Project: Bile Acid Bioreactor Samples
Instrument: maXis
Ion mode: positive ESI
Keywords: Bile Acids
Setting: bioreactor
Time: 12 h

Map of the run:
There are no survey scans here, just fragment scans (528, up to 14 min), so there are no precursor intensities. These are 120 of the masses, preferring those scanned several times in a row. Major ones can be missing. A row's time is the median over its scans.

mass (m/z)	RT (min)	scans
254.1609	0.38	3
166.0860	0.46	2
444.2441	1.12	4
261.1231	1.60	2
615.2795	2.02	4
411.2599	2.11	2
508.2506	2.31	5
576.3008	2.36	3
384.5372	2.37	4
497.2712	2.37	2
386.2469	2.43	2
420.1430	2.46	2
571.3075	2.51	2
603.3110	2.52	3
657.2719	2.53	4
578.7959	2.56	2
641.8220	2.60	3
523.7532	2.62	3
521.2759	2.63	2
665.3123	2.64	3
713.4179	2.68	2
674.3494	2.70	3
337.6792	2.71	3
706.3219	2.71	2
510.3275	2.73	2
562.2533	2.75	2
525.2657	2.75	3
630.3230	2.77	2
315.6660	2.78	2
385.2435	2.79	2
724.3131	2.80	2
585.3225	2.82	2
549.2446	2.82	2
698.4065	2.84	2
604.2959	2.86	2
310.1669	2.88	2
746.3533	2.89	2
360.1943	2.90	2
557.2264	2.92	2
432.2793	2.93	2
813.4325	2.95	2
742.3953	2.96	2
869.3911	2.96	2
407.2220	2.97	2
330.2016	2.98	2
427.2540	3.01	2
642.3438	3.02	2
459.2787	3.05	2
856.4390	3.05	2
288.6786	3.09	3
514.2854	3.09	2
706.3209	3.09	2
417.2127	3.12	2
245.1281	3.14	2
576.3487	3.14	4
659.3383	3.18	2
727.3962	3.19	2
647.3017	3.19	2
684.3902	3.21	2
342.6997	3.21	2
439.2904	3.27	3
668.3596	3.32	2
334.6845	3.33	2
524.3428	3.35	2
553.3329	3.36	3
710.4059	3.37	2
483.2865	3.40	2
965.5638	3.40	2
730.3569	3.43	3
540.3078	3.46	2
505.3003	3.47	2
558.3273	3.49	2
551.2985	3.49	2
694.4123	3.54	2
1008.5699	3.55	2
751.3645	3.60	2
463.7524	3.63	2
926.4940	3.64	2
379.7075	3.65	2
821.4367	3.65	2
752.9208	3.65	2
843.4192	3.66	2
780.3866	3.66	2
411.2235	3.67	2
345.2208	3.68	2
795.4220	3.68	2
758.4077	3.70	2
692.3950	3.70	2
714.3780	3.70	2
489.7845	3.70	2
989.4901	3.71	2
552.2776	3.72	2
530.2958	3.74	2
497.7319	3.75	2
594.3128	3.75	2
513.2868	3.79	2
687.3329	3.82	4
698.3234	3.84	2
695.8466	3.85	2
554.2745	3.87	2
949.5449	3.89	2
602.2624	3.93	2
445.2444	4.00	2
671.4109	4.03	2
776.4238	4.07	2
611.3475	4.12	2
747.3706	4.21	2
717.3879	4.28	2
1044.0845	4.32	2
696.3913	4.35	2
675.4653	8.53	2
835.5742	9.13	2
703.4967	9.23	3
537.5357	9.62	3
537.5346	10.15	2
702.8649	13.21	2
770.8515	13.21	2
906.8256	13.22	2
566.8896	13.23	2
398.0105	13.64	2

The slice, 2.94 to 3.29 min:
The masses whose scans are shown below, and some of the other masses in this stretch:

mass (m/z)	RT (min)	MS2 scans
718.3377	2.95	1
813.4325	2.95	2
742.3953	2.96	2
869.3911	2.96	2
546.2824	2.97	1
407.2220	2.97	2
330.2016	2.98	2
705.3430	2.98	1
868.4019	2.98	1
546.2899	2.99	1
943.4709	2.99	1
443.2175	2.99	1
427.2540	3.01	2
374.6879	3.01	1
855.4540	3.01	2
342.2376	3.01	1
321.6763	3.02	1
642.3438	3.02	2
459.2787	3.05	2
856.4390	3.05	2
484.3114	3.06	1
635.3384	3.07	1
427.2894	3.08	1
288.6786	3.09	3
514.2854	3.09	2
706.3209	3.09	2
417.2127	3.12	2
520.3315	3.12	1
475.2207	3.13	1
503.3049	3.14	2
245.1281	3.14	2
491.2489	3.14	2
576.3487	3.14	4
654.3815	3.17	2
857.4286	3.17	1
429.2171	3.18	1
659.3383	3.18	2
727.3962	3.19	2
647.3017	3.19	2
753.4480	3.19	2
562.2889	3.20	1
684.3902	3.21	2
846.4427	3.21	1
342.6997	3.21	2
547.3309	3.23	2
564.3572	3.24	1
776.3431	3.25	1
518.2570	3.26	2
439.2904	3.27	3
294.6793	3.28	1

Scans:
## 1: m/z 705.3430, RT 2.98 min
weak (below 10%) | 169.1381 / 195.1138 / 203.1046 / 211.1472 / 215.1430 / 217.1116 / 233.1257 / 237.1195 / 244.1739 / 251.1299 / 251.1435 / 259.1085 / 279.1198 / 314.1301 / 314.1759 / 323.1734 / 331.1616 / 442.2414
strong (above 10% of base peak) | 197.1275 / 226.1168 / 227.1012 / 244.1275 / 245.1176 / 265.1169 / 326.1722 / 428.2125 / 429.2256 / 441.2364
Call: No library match. No formula scored well.

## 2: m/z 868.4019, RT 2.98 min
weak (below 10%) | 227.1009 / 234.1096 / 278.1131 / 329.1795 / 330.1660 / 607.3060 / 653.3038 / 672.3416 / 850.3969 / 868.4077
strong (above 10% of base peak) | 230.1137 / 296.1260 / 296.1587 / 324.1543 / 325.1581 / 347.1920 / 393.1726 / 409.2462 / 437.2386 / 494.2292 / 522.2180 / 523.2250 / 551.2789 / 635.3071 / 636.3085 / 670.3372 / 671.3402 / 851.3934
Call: Tentative composition C37H58N9O15+. Estimated probability 0.79.
Peak assignments: 850.3969: C37H56N9O14+ loss of H2O; 868.4077: precursor

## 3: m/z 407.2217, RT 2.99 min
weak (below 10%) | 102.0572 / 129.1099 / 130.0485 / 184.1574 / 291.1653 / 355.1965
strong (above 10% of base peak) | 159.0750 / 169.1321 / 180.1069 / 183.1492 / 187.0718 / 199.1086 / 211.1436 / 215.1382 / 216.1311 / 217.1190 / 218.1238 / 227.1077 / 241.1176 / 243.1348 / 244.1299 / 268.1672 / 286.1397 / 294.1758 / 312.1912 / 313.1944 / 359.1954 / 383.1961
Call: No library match. Candidate ion formulas, none certain: C18H35N2O6S+, score 0.10.

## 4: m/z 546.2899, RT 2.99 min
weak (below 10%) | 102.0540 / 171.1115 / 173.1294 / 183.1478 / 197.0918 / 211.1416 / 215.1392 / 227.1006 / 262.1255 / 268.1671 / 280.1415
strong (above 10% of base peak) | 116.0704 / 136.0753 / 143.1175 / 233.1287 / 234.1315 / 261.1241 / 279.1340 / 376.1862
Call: [M+H]+ of C27H39N5O7; a weak lead is CC(N)C(=O)NC(C(=O)N1CCCC1C(=O)NC(Cc1ccc(O)cc1)C(=O)N1CCCC1C(=O)O)C(C)C or something close to it. Estimated probability 0.62.
Peak assignments: 102.0540: C4H8NO2+; 116.0704: C5H10NO2+; 136.0753: C8H10NO+; 143.1175: C7H15N2O+; 173.1294: C8H17N2O2+; 197.0918: C9H13N2O3+; 215.1392: C10H19N2O3+; 233.1287: C13H17N2O2+; 279.1340: C14H19N2O4+

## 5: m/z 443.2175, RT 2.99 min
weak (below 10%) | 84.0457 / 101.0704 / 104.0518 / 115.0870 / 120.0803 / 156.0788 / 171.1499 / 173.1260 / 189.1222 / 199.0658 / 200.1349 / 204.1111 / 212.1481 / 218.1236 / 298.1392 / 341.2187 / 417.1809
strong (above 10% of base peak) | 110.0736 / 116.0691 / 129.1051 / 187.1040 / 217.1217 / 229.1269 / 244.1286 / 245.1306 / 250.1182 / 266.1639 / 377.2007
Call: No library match. No formula scored well. Low-mass fragments fit 116.0691 C5H10NO2+, 115.0870 C5H11N2O+, 101.0704 C4H9N2O+, 84.0457 C4H6NO+.

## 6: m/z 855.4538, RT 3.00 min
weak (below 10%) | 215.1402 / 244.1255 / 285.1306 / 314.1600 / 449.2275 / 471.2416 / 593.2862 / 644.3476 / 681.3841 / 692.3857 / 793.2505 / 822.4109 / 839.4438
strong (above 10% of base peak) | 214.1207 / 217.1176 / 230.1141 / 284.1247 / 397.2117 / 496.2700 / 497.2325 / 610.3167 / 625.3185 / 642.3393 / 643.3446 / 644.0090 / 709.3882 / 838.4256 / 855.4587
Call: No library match. No formula scored well. Mass differences fit NH3 to 838.4256, C6H10O4 to 709.3882.

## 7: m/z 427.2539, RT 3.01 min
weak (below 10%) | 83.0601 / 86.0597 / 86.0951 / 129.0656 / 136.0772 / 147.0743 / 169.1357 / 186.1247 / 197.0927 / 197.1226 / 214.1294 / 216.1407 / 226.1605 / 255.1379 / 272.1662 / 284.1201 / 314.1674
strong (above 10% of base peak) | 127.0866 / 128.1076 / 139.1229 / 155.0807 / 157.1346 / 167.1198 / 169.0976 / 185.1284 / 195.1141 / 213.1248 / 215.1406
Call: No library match. No formula scored well. Low-mass fragments fit 167.1198 C9H15N2O+, 86.0597 C4H8NO+.

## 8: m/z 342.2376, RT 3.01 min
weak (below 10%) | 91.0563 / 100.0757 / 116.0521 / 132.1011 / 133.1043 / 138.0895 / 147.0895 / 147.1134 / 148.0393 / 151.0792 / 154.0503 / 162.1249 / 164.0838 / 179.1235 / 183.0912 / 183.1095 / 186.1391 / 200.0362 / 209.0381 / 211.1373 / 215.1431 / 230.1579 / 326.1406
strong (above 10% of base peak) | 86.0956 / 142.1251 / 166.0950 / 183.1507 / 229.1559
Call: Likely formula C17H31N3O4 ([M+H]+, ion C17H32N3O4+). Estimated probability 0.79.
Possible structures for C17H31N3O4 [M+H]+ (probability): diprotin A, CCC(C)C(N)C(=O)N1CCCC1C(=O)NC(C(=O)O)C(C)CC: 19%; other: 81%
Peak assignments: 86.0956: C5H12N+; 100.0757: C5H10NO+; 132.1011: C6H14NO2+; 138.0895: C8H12NO+; 147.1134: C6H15N2O2+ loss of C11H17NO2; 148.0393: C8H6NO2+; 154.0503: C7H8NO3+ loss of C10H24N2O; 183.0912: C12H11N2+; 183.1507: C10H19N2O+ loss of C7H13NO3; 215.1431: C15H19O+

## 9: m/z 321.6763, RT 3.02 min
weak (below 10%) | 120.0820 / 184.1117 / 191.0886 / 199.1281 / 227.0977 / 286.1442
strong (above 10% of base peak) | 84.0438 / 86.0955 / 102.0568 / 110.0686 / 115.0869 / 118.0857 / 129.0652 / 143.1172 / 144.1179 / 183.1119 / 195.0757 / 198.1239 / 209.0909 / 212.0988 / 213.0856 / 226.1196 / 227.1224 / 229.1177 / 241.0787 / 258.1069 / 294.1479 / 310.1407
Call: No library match. No formula scored well. Low-mass fragments fit 118.0857 C5H12NO2+, 115.0869 C5H11N2O+, 102.0568 C4H8NO2+, 86.0955 C5H12N+. Possible markers: 86.0955 (leucine or isoleucine immonium).

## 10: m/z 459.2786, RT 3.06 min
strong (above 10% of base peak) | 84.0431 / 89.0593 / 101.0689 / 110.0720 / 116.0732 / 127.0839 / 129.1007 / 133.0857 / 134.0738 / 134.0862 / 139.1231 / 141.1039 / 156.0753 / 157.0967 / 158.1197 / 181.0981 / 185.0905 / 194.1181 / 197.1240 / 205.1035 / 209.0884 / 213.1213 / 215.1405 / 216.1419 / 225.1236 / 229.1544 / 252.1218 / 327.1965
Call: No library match. No formula scored well. Low-mass fragments fit 141.1039 C7H13N2O+, 89.0593 C4H9O2+. Possible markers: 89.0593 (polyethylene glycol unit).

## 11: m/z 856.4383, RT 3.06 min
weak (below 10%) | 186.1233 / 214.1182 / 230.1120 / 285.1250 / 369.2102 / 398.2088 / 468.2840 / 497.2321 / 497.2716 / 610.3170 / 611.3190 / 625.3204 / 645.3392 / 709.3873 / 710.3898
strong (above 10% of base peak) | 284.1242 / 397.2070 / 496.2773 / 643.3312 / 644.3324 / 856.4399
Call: Likely formula C37H61N9O14 ([M+H]+, ion C37H62N9O14+). Estimated probability 0.84.
Possible structures for C37H61N9O14 [M+H]+ (probability): CCC(C)C(NC(=O)C(CCC(=O)O)NC(=O)CNC(=O)C1CCCN1C(=O)C(NC(=O)C(N)CC(N)=O)C(C)C)C(=O)NC(C(=O)NC(CCC(=O)O)C(=O)O)C(C)C (in silico): 7%; CC(C)CC(NC(=O)C(CCC(=O)O)NC(=O)CNC(=O)C1CCCN1C(=O)C(NC(=O)C(N)CC(N)=O)C(C)C)C(=O)NC(C(=O)NC(CCC(=O)O)C(=O)O)C(C)C (in silico): 4%; other: 89%
Peak assignments: 186.1233: C8H16N3O2+; 856.4399: precursor

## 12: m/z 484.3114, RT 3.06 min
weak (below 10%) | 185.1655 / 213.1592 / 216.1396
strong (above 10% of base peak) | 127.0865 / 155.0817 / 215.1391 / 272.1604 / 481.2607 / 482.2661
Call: Likely formula C23H41N5O6 ([M+H]+, ion C23H42N5O6+). Some main peaks are unassigned, so the spectrum may be mixed.

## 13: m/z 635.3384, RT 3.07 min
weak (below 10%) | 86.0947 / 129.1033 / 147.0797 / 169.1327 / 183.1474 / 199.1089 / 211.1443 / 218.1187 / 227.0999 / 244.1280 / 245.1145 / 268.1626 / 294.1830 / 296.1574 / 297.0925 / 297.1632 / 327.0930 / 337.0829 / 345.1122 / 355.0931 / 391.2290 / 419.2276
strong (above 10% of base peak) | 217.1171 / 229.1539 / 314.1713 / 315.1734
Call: Tentative composition C30H47N6O9+. Estimated probability 0.66.
Peak assignments: 86.0947: C5H12N+; 147.0797: C10H11O+; 211.1443: C11H19N2O2+; 229.1539: C11H21N2O3+; 244.1280: C10H18N3O4+

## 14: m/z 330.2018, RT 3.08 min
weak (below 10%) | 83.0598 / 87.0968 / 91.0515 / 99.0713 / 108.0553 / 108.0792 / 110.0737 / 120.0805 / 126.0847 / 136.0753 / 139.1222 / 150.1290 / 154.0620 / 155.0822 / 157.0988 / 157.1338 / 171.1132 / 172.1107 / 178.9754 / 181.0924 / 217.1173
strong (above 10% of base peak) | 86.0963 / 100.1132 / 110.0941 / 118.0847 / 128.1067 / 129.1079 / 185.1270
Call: Tentative composition C15H28N3O5+. This spectrum alone may not be enough to confirm it. Estimated probability 0.59.
Peak assignments: 83.0598: C4H7N2+; 86.0963: C5H12N+; 91.0515: C2H7N2O2+; 100.1132: C6H14N+; 108.0553: C5H6N3+; 108.0792: C7H10N+; 118.0847: C5H12NO2+; 128.1067: C7H14NO+; 136.0753: C8H10NO+ loss of C7H18N2O4; 139.1222: C8H15N2+ loss of C7H13NO5; 155.0822: C7H11N2O2+ loss of C8H17NO3; 157.0988: C7H13N2O2+ loss of C8H15NO3; 157.1338: C8H17N2O+ loss of C7H11NO4; 171.1132: C8H15N2O2+ loss of C7H13NO3; 185.1270: C9H17N2O2+ loss of C6H11NO3

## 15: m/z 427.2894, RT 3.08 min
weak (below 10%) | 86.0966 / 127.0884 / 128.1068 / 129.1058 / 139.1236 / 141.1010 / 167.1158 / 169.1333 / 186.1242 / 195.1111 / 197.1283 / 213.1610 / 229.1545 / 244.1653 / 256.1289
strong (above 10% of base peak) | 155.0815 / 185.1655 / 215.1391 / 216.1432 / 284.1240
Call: Likely formula C21H38N4O5 ([M+H]+, ion C21H39N4O5+). Estimated probability 0.86. Likely class: Polypeptides.
Possible structures for C21H38N4O5 [M+H]+ (probability): CC(C)CC(NC(=O)C(N)C(C)C)C(=O)N1CCCC1C(=O)NC(C(=O)O)C(C)C: 17%; CCC(C)C(NC(=O)C(N)C(C)C)C(=O)N1CCCC1C(=O)NC(C(=O)O)C(C)C (in silico): 9%; other: 74%
Peak assignments: 86.0966: C5H12N+; 127.0884: C6H11N2O+; 128.1068: C7H14NO+; 139.1236: C8H15N2+; 155.0815: C7H11N2O2+; 167.1158: C4H15N4O3+; 169.1333: C9H17N2O+; 185.1655: C10H21N2O+; 186.1242: C8H16N3O2+; 195.1111: C10H15N2O2+; 215.1391: C10H19N2O3+; 229.1545: C11H21N2O3+ loss of C10H18N2O2; 284.1240: C12H18N3O5+ loss of C9H21N

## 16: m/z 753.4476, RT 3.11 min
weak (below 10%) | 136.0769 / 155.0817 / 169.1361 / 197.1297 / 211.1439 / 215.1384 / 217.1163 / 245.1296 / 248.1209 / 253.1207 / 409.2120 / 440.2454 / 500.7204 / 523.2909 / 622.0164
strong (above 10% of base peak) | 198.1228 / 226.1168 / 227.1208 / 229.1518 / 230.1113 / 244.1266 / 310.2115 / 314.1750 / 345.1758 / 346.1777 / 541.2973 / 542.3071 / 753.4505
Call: Tentative composition C35H61N8O10+. A better scan would help confirm this. Estimated probability 0.74.
Peak assignments: 136.0769: C8H10NO+; 155.0817: C7H11N2O2+; 197.1297: C10H17N2O2+; 198.1228: C9H16N3O2+; 211.1439: C11H19N2O2+; 248.1209: C16H14N3+; 753.4505: precursor

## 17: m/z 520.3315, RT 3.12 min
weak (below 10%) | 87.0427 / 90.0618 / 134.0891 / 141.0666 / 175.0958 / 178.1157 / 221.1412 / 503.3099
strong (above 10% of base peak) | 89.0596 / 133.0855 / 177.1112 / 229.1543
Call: Formula C22H46O12, ion [M+NH4]+. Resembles undecaethylene glycol (OCCOCCOCCOCCOCCOCCOCCOCCOCCOCCOCCO) but not peak for peak; possibly an isomer.
Peak assignments: 87.0427: C4H7O2+; 89.0596: C4H9O2+; 133.0855: C6H13O3+; 175.0958: C8H15O4+; 177.1112: C8H17O4+; 503.3099: C22H47O12+ loss of NH3

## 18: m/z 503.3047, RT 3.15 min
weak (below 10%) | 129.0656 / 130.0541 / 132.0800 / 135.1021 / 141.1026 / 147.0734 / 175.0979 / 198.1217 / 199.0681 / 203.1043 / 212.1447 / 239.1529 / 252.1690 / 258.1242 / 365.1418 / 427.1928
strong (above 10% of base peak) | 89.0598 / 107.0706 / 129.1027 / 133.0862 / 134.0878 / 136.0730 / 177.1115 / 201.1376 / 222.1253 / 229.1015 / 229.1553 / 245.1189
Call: Appears at about the same time as scan 17, and together they fit one molecule, C22H46O12, as [M+NH4]+ there and [M+H]+ here. Without that clue: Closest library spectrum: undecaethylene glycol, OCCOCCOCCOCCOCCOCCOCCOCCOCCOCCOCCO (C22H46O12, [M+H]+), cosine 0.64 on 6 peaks; too weak to name it. No formula scored well. Low-mass fragments fit 89.0598 C4H9O2+. Possible markers: 89.0598 (polyethylene glycol unit).

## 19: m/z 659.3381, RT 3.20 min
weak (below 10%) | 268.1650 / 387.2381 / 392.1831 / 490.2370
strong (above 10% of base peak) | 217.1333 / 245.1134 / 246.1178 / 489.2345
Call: Likely CC(NC(=O)C(N)C(C)C)C(=O)N1CCCC1C(=O)NC(Cc1ccccc1)C(=O)N1CCCC1C(=O)NC(CCC(=O)O)C(=O)O or a close isomer (C32H46N6O9, [M+H]+). Estimated probability 0.80.
Peak assignments: 217.1333: C13H17N2O+; 268.1650: C13H22N3O3+

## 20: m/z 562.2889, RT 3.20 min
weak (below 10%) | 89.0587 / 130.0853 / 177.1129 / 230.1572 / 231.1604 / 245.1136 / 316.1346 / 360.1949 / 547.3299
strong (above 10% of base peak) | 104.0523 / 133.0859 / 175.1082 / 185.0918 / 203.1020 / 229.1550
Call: Likely formula C24H43N5O8S ([M+H]+, ion C24H44N5O8S+). Estimated probability 0.89.
Peak assignments: 89.0587: C4H9O2+; 104.0523: C4H10NS+; 130.0853: C6H12NO2+; 133.0859: C6H13O3+; 175.1082: C7H15N2O3+; 185.0918: C8H13N2O3+; 203.1020: C8H15N2O4+; 229.1550: C11H21N2O3+; 316.1346: C13H22N3O4S+

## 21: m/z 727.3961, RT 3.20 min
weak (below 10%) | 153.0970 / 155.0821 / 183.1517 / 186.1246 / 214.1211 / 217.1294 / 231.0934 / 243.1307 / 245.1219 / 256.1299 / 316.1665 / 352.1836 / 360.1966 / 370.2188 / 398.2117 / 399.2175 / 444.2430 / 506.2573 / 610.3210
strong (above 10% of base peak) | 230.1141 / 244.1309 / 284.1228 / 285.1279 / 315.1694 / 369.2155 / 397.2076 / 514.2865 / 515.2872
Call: Tentative composition C32H55N8O11+. Estimated probability 0.88.
Peak assignments: 155.0821: C7H11N2O2+; 186.1246: C8H16N3O2+; 217.1294: C8H17N4O3+

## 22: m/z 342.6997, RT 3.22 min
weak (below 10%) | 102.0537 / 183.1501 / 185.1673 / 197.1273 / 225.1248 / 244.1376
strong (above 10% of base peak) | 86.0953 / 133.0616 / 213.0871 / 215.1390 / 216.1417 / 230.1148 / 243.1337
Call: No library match. No formula scored well. Low-mass fragments fit 102.0537 C4H8NO2+, 86.0953 C5H12N+. Possible markers: 86.0953 (leucine or isoleucine immonium).

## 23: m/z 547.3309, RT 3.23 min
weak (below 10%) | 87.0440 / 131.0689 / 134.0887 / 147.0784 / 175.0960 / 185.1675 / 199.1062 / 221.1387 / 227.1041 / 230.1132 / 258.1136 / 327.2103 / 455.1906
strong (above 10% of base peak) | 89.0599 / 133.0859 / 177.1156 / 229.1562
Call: Likely dodecaethylene glycol, OCCOCCOCCOCCOCCOCCOCCOCCOCCOCCOCCOCCO (C24H50O13, [M+H]+). Estimated probability 0.83. Likely class: Organooxygen compounds.
Possible structures for C24H50O13 [M+H]+ (probability): dodecaethylene glycol, OCCOCCOCCOCCOCCOCCOCCOCCOCCOCCOCCOCCO: 83%; OCCOCCOCCOCCOCCOCCCCOCCOCCOCCOCCOCCOO: 3%; other: 14%
Peak assignments: 87.0440: C4H7O2+; 89.0599: C4H9O2+ (*CCOCCO); 131.0689: C6H11O3+; 133.0859: C6H13O3+ (*CCOCCOCCO); 175.0960: C8H15O4+; 221.1387: C10H21O5+ (*CCOCCOCCOCCOCCO); 227.1041: C15H15O2+; 229.1562: C16H21O+

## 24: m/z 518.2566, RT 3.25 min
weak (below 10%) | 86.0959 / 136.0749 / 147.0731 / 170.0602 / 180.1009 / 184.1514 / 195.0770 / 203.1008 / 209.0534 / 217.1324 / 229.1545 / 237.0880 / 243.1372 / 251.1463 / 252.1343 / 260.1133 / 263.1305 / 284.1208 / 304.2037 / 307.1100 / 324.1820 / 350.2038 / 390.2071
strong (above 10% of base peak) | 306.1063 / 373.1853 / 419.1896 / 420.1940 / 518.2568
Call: Likely formula C23H37N5O7 ([M+Na]+, ion C23H37N5NaO7+). A better scan would help confirm this. Estimated probability 0.78.
Possible structures for C23H37N5O7 [M+Na]+ (probability): CC(C)CC(NC(=O)C1CCCN1C(=O)CNC(=O)C1CCC(=O)N1)C(=O)NC(C(=O)O)C(C)C (in silico): 5%; CCC(C)C(NC(=O)C1CCCN1C(=O)CNC(=O)C1CCC(=O)N1)C(=O)NC(C(=O)O)C(C)C (in silico): 5%; other: 90%
Peak assignments: 86.0959: C5H12N+; 170.0602: C11H8NO+; 518.2568: precursor

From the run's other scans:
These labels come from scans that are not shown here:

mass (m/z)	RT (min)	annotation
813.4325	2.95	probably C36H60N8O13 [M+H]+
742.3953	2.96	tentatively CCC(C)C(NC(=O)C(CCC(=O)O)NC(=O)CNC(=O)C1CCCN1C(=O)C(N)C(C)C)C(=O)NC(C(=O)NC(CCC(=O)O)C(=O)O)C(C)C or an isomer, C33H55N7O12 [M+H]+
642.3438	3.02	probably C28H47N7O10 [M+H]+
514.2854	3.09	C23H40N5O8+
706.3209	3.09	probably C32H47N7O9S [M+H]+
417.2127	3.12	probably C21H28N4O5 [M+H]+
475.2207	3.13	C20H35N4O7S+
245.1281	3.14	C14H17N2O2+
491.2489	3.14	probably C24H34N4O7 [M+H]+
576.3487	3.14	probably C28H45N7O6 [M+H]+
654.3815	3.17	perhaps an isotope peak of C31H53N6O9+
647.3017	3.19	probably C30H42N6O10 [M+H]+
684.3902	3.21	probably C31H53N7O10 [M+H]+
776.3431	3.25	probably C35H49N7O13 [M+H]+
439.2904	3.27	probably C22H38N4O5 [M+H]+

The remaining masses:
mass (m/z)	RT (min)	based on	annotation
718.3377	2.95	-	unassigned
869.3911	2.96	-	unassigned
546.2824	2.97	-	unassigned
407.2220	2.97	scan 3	unassigned
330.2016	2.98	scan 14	tentatively C15H28N3O5+
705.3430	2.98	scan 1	unassigned
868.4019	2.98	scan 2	tentatively C37H58N9O15+
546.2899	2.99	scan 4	tentatively CC(N)C(=O)NC(C(=O)N1CCCC1C(=O)NC(Cc1ccc(O)cc1)C(=O)N1CCCC1C(=O)O)C(C)C or an isomer, C27H39N5O7 [M+H]+
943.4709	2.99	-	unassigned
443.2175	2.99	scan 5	unassigned
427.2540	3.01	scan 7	unassigned
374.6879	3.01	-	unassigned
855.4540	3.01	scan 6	unassigned
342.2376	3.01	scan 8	probably C17H31N3O4 [M+H]+
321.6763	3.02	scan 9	unassigned
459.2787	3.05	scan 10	unassigned
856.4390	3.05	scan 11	probably C37H61N9O14 [M+H]+
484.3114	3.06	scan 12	probably C23H41N5O6 [M+H]+ (the spectrum may be mixed)
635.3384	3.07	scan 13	tentatively C30H47N6O9+
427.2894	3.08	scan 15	probably C21H38N4O5 [M+H]+
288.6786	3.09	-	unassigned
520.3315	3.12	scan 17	tentatively undecaethylene glycol or an isomer, C22H46O12 [M+NH4]+, usually a lab contaminant
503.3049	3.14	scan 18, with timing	probably [M+H]+ of the molecule that gives 520.3315 (tentatively undecaethylene glycol or an isomer), usually a lab contaminant
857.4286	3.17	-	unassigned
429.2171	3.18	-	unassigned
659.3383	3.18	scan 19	likely CC(NC(=O)C(N)C(C)C)C(=O)N1CCCC1C(=O)NC(Cc1ccccc1)C(=O)N1CCCC1C(=O)NC(CCC(=O)O)C(=O)O or an isomer, C32H46N6O9 [M+H]+
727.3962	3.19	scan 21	tentatively C32H55N8O11+
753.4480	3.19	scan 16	tentatively C35H61N8O10+
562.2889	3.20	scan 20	probably C24H43N5O8S [M+H]+
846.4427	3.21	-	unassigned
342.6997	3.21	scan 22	unassigned
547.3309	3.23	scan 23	likely dodecaethylene glycol, C24H50O13 [M+H]+, usually a lab contaminant
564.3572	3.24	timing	probably [M+NH4]+ of the molecule that gives 547.3309 (likely dodecaethylene glycol), usually a lab contaminant
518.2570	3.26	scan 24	probably C23H37N5O7 [M+Na]+
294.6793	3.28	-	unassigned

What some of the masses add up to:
- At 3.12 min, 2 masses probably come from one molecule, tentatively undecaethylene glycol or an isomer (C22H46O12), usually a lab contaminant: 520.3315 [M+NH4]+ and 503.3049 [M+H]+.
- At 3.23 min, 2 masses probably come from one molecule, likely dodecaethylene glycol (C24H50O13), usually a lab contaminant: 547.3309 [M+H]+ and 564.3572 [M+NH4]+.